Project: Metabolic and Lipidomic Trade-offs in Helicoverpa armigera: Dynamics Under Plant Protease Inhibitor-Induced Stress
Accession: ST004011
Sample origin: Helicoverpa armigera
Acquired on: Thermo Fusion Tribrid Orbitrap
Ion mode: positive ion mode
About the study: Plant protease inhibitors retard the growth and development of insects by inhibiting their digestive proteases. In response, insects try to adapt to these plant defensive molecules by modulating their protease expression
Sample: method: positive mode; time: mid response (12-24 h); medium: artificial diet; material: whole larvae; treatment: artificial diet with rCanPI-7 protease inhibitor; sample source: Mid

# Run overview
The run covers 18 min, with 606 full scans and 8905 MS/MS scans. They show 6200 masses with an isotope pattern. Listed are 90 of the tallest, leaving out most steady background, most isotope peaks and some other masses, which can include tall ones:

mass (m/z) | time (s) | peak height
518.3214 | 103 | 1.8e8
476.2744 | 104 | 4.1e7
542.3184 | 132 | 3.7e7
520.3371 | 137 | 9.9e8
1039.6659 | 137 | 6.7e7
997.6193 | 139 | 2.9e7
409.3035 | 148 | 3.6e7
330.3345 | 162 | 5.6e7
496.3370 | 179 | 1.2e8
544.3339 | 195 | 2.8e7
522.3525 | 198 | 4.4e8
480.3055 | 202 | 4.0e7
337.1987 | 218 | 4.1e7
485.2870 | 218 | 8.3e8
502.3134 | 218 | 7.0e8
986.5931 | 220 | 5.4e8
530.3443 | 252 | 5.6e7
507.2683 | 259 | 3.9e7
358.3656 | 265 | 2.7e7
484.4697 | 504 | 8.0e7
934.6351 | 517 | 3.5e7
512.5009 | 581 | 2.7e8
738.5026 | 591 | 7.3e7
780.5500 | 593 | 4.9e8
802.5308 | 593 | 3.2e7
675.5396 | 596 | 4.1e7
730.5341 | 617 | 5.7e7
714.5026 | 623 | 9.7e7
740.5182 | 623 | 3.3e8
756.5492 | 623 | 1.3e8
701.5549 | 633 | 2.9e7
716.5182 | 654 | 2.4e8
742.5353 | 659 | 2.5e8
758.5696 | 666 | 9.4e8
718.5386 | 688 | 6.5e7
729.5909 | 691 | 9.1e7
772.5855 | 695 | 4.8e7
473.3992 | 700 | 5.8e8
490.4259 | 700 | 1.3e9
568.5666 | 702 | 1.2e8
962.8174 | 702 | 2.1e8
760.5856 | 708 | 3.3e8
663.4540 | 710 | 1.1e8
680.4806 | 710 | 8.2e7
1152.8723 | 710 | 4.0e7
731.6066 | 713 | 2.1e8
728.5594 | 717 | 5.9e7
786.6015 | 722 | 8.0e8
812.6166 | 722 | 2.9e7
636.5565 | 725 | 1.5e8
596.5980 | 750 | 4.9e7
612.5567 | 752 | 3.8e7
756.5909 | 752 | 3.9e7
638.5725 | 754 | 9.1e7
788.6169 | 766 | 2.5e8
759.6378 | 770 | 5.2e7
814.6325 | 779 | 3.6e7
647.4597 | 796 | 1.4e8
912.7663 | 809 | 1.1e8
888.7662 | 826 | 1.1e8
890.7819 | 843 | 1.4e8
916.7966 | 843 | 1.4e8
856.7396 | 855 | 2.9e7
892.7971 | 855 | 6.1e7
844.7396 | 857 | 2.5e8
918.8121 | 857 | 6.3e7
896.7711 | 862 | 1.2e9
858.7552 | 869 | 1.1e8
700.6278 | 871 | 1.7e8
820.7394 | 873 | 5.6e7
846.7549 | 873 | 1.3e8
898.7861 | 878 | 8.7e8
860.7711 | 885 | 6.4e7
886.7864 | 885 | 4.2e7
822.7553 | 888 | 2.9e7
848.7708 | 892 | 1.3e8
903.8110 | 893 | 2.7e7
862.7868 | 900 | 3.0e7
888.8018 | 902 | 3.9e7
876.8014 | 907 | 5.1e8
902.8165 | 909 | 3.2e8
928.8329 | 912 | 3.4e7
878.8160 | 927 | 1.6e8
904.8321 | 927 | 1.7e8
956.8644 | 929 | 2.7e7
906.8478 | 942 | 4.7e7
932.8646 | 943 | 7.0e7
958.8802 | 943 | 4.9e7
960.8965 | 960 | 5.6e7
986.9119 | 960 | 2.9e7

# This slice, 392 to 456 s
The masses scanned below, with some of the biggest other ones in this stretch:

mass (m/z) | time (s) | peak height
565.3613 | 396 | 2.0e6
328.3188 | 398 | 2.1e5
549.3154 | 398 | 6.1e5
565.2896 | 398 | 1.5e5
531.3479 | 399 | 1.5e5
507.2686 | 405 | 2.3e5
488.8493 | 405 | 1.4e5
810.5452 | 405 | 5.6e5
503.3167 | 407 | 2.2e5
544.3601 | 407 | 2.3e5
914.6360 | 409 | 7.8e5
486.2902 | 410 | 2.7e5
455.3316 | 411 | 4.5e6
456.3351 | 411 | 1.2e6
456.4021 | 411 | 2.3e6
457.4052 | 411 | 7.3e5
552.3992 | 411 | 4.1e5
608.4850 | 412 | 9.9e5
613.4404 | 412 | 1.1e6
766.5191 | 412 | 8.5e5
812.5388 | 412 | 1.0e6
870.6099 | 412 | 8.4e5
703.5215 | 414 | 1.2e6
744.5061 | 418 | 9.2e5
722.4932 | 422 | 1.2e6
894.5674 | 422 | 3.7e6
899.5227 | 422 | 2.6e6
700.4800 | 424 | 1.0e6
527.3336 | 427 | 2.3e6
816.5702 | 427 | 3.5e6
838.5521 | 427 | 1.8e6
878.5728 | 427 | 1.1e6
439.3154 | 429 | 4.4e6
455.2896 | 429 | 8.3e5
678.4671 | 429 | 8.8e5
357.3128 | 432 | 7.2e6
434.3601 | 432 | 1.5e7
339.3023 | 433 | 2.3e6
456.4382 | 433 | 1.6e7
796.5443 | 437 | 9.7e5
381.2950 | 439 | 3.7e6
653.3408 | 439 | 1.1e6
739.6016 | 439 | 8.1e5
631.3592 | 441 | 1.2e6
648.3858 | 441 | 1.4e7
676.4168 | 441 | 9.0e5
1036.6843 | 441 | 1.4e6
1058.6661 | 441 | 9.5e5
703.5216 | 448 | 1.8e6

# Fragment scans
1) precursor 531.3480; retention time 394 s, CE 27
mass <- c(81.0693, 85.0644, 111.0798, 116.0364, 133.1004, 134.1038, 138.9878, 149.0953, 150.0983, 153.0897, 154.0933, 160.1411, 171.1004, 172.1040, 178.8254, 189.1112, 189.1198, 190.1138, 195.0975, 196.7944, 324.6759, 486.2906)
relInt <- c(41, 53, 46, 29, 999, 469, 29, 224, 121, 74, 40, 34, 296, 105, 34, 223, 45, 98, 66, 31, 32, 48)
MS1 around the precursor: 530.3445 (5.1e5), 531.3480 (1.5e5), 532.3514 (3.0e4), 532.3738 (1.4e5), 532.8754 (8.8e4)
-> C31H48NO6+; most likely C31H44O6 as [M+NH4]+. No structure assigned. Estimated probability 0.83. Likely class: Benzene and substituted derivatives. What was isolated is the M+1 isotope of that ion.

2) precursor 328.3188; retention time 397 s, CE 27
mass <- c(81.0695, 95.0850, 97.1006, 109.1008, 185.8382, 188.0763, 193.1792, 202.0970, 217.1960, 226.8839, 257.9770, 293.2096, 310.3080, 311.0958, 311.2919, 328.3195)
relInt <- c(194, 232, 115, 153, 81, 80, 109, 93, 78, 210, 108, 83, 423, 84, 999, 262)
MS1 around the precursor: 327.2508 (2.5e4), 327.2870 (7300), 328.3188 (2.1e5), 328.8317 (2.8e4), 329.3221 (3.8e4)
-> [M+H]+ of C20H41NO2; a weak lead is NAE 18:0, CCCCCCCCCCCCCCCCCC(=O)NCCO or something close to it. Estimated probability 0.58.
Fragment ions: 81.0695: C6H9+; 95.0850: C7H11+; 97.1006: C7H13+; 109.1008: C8H13+; 310.3080: C20H40NO+; 311.2919: C20H39O2+; 328.3195: C20H42NO2+ (precursor)
Chance of each structure for C20H41NO2 [M+H]+: NAE 18:0, CCCCCCCCCCCCCCCCCC(=O)NCCO (34%); none of these (66%)

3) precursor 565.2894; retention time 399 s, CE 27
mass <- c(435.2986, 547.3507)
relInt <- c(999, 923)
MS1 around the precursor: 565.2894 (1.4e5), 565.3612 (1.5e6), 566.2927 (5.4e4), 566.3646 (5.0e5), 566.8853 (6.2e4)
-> Best ion formula, uncertain: C32H46KO6+. This ion alone may not settle the call. Estimated probability 0.72. The spectrum may be mixed.
Fragment ions: 435.2986: C28H44KO+

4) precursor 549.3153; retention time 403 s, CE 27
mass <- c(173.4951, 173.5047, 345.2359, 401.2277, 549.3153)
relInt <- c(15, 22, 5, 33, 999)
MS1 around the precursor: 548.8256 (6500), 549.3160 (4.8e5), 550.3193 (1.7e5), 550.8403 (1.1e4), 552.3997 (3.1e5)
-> C32H46NaO6+; most likely C32H46O6 as [M+Na]+. No structure assigned. This ion alone may not settle the call. Estimated probability 0.71.
Fragment ions: 345.2359: C20H34NaO3+; 549.3153: C32H46NaO6+ (precursor)

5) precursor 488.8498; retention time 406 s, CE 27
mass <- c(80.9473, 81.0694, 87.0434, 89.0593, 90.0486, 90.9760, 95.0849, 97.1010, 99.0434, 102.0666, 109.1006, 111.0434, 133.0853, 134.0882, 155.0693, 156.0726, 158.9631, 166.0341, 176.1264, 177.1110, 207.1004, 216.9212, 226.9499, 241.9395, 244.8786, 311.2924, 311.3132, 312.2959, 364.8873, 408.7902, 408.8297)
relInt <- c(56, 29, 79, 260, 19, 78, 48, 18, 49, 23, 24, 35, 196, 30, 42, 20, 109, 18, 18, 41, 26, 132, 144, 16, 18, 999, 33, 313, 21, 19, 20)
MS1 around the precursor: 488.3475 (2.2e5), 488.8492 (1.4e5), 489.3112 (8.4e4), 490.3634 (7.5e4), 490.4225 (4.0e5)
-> By mass alone: 89.0593 C4H9O2+, 87.0434 C4H7O2+. The spectrum may be mixed.

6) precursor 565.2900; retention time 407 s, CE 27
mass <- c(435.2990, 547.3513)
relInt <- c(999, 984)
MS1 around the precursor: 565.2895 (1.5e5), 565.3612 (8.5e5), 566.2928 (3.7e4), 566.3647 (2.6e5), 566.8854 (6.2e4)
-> Elutes with scan 4, and the two masses fit one molecule, C32H46O6, as [M+Na]+ there and [M+K]+ here. The ion is then C32H46KO6+.
Fragment ions: 435.2990: C28H44KO+

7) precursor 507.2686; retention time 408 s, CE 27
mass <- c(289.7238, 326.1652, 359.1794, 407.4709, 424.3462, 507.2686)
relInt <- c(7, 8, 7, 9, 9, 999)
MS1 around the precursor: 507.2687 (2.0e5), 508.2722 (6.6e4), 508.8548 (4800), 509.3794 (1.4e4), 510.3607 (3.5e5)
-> Ion formula C29H40NaO6+; adduct and structure open. This ion alone may not settle the call.

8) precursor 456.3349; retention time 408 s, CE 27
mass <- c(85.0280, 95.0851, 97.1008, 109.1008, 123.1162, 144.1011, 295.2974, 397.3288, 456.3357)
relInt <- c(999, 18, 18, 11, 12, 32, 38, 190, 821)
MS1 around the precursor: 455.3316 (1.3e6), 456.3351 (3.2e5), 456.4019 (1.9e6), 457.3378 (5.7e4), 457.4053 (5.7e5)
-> By mass alone: 85.0280 C4H5O2+. Ranked ion formulas (unconfirmed): C25H46NO6+, score 0.25. The spectrum may be mixed.

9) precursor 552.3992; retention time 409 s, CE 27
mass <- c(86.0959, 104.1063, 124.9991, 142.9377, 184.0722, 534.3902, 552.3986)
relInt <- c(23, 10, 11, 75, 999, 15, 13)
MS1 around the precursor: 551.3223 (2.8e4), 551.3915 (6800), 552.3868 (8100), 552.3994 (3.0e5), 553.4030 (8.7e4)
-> Probably LPC 20:0 or its isomer PC O-20:0, C28H58NO7P, as [M+H]+. Estimated probability 0.83.
Fragment ions: 184.0722: C5H15NO4P+; 552.3986: C28H59NO7P+ (precursor)

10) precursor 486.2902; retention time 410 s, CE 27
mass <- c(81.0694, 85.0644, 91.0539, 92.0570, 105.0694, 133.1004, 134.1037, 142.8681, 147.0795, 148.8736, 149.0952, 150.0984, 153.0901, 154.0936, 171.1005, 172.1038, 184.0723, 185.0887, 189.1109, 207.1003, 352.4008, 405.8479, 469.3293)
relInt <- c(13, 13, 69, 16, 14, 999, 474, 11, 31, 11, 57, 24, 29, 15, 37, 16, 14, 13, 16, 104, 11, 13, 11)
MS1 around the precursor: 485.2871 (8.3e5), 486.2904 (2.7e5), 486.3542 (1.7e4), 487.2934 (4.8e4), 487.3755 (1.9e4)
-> Tentatively CCCc1ccc(C2OC(C(O)CO)C3OC(c4ccc(CCC)cc4)OC(CCC)C3O2)cc1 (C29H40O6, [M+H]+). Estimated probability 0.65. Likely class: Benzene and substituted derivatives. What was isolated is the M+1 isotope of that ion.

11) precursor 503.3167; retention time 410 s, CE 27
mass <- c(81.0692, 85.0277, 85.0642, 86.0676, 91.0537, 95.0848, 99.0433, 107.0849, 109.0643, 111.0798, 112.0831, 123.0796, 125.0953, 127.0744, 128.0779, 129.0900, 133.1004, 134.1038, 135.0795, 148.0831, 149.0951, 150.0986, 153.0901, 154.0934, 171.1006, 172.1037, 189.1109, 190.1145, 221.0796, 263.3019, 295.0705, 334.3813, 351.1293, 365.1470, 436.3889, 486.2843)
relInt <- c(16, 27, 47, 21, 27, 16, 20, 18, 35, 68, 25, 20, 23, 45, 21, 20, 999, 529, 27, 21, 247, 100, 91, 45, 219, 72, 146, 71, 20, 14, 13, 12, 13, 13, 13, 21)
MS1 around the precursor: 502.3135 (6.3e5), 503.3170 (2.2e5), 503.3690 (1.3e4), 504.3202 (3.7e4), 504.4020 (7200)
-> Likely CCCc1ccc(C2OC(C(O)CO)C3OC(c4ccc(CCC)cc4)OC(CCC)C3O2)cc1 (C29H40O6, [M+NH4]+). Estimated probability 0.75. Likely class: Benzene and substituted derivatives. What was isolated is the M+1 isotope of that ion.

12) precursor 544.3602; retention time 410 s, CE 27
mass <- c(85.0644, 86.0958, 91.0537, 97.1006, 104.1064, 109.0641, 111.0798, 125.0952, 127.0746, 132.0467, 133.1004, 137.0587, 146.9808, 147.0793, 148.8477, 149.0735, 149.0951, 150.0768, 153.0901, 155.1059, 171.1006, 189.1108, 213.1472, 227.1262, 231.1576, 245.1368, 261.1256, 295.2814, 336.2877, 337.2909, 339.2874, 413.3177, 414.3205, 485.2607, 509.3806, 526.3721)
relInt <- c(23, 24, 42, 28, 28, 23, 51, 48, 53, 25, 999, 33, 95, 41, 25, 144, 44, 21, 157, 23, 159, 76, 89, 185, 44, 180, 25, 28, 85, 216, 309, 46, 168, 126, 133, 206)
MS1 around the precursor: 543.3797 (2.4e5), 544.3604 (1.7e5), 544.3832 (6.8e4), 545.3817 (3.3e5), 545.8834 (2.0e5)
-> Best ion formula, uncertain: C32H50NO6+. This ion alone may not settle the call. Estimated probability 0.77.
Fragment ions: 91.0537: C7H7+; 111.0798: C7H11O+; 125.0952: C8H13O+; 127.0746: C7H11O2+; 133.1004: C10H13+; 147.0793: C10H11O+; 149.0951: C10H13O+; 153.0901: C9H13O2+; 171.1006: C9H15O3+; 189.1108: C9H17O4+; 213.1472: C12H21O3+; 227.1262: C12H19O4+; 231.1576: C12H23O4+; 245.1368: C12H21O5+; 336.2877: C21H38NO2+; 339.2874: C21H39O3+; 413.3177: C31H41+; 414.3205: C23H44NO5+

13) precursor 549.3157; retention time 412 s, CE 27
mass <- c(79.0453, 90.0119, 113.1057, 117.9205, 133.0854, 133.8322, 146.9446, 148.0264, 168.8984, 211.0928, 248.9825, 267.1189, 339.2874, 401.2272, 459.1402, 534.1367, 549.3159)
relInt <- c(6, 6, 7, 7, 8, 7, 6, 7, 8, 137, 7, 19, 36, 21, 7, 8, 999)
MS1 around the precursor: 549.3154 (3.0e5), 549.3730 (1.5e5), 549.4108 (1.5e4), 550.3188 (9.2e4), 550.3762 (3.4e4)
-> C32H46NaO6+; most likely C32H46O6 as [M+Na]+. No structure assigned. This ion alone may not settle the call. Estimated probability 0.72.
Fragment ions: 211.0928: C9H16NaO4+; 267.1189: C12H20NaO5+; 549.3159: C32H46NaO6+ (precursor)

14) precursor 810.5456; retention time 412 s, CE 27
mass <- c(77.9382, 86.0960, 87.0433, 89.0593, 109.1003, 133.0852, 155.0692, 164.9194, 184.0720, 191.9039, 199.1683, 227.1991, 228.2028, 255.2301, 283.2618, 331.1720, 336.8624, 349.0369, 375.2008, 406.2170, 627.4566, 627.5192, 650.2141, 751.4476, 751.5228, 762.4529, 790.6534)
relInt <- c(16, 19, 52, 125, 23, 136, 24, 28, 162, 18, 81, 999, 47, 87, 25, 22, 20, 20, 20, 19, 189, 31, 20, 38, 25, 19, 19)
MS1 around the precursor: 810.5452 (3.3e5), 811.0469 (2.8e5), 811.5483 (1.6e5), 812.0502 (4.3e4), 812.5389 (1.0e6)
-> By mass alone: 89.0593 C4H9O2+, 87.0433 C4H7O2+.

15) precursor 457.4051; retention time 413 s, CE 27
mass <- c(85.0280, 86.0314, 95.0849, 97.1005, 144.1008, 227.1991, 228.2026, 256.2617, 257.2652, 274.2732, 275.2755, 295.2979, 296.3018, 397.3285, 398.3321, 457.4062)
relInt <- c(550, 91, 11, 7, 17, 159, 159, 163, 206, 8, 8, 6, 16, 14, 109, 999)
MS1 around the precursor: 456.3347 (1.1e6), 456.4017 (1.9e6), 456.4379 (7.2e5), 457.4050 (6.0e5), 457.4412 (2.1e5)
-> Best ion formula, uncertain: C27H54NO4+. What was isolated is the M+1 isotope of that ion. Estimated probability 0.73.

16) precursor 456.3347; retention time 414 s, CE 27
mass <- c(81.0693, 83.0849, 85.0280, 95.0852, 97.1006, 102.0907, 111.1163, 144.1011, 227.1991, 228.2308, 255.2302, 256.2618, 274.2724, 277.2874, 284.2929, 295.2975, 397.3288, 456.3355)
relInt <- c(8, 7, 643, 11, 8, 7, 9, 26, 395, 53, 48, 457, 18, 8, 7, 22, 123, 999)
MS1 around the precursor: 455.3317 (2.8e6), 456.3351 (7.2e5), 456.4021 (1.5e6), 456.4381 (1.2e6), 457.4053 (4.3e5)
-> By mass alone: 85.0280 C4H5O2+. Ranked ion formulas (unconfirmed): C25H46NO6+, score 0.25. The spectrum may be mixed.

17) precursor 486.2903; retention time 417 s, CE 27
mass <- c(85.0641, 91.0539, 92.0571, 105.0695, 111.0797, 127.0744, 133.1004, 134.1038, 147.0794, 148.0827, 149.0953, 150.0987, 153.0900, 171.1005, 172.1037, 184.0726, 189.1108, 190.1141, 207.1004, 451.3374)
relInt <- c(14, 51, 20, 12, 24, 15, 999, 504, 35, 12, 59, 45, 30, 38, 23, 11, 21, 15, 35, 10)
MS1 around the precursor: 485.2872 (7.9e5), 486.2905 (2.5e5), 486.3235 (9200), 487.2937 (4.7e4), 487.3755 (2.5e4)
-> Tentatively CCCc1ccc(C2OC(C(O)CO)C3OC(c4ccc(CCC)cc4)OC(CCC)C3O2)cc1 (C29H40O6, [M+H]+). Estimated probability 0.65. Likely class: Benzene and substituted derivatives. What was isolated is the M+1 isotope of that ion.

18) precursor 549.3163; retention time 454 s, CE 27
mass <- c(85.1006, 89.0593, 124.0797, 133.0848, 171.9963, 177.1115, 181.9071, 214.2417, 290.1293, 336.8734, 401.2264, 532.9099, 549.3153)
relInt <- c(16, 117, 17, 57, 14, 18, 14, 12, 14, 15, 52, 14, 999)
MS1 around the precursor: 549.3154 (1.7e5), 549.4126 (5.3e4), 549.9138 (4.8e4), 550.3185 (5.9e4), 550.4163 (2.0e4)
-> C32H46NaO6+; most likely C32H46O6 as [M+Na]+. No structure assigned. This ion alone may not settle the call. Estimated probability 0.71.
Fragment ions: 85.1006: C6H13+; 401.2264: C22H34NaO5+; 549.3153: C32H46NaO6+ (precursor)

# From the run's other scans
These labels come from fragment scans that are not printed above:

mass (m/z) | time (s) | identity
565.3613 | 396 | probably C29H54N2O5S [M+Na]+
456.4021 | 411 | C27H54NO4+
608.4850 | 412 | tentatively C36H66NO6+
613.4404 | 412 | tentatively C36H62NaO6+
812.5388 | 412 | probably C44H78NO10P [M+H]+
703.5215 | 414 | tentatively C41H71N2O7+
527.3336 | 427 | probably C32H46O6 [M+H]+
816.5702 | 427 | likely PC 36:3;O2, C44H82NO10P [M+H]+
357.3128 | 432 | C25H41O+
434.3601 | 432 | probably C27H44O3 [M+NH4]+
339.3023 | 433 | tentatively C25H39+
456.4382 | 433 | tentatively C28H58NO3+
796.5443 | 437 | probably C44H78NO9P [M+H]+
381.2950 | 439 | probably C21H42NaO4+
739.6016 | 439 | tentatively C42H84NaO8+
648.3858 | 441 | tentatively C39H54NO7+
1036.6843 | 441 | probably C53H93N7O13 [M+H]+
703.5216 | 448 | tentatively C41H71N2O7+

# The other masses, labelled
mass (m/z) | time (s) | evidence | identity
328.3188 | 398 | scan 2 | tentatively NAE 18:0 or an isomer, C20H41NO2 [M+H]+
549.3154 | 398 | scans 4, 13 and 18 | probably C32H46O6 [M+Na]+
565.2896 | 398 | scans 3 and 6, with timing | probably [M+K]+ of the molecule that gives 549.3154 (C32H46O6)
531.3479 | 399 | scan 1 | perhaps an isotope peak of C31H48NO6+
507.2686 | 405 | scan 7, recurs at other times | probably C29H40NaO6+ (perhaps background, or a peak's tail)
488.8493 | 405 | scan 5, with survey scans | probably an isotope peak of 488.3476
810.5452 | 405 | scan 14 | not assigned
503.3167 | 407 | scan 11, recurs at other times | perhaps an isotope peak of C29H44NO6+ (perhaps background, or a peak's tail)
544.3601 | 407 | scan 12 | tentatively C32H50NO6+
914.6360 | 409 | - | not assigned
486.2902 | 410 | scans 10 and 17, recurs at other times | perhaps an isotope peak of C29H41O6+ (perhaps background, or a peak's tail)
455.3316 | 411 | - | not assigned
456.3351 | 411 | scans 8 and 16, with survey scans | probably an isotope peak of 455.3316
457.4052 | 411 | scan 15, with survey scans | probably an isotope peak of 456.4021
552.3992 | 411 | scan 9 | likely LPC 20:0 or its isomer PC O-20:0, C28H58NO7P [M+H]+, often an added standard
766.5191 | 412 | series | probably a PEG-type polymer or detergent, in a series with steps of C2H4O
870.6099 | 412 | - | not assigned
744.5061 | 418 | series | probably a PEG-type polymer or detergent, in a series with steps of C2H4O
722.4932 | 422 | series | probably a PEG-type polymer or detergent, in a series with steps of C2H4O
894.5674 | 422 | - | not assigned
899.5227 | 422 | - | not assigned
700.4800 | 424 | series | probably a PEG-type polymer or detergent, in a series with steps of C2H4O
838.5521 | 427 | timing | probably [M+Na]+ of the molecule that gives 816.5702 (likely PC 36:3;O2)
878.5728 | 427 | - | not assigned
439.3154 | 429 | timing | probably [M+Na]+ of the molecule that gives 434.3601 (C27H44O3)
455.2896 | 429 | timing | probably [M+K]+ of the molecule that gives 434.3601 (C27H44O3)
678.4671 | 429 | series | probably a PEG-type polymer or detergent, in a series with steps of C2H4O
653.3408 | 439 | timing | probably [M+Na]+ of the molecule that gives 648.3858 (tentatively C39H50O7)
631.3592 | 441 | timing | probably [M+H]+ of the molecule that gives 648.3858 (tentatively C39H50O7)
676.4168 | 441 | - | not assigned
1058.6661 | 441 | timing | probably [M+Na]+ of the molecule that gives 1036.6843 (C53H93N7O13)

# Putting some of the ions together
- At 398 s, 2 masses probably come from one molecule, C32H46O6: 549.3154 [M+Na]+ and 565.2896 [M+K]+.
- At 427 s, 2 masses probably come from one molecule, likely PC 36:3;O2 (C44H82NO10P): 816.5702 [M+H]+ and 838.5521 [M+Na]+.
- At 432 s, 3 masses probably come from one molecule, C27H44O3: 434.3601 [M+NH4]+, 439.3154 [M+Na]+ and 455.2896 [M+K]+.
- At 441 s, 2 masses probably come from one molecule, C53H93N7O13: 1036.6843 [M+H]+ and 1058.6661 [M+Na]+.
- At 441 s, 3 masses probably come from one molecule, C39H50O7: 648.3858 [M+NH4]+, 631.3592 [M+H]+ and 653.3408 [M+Na]+.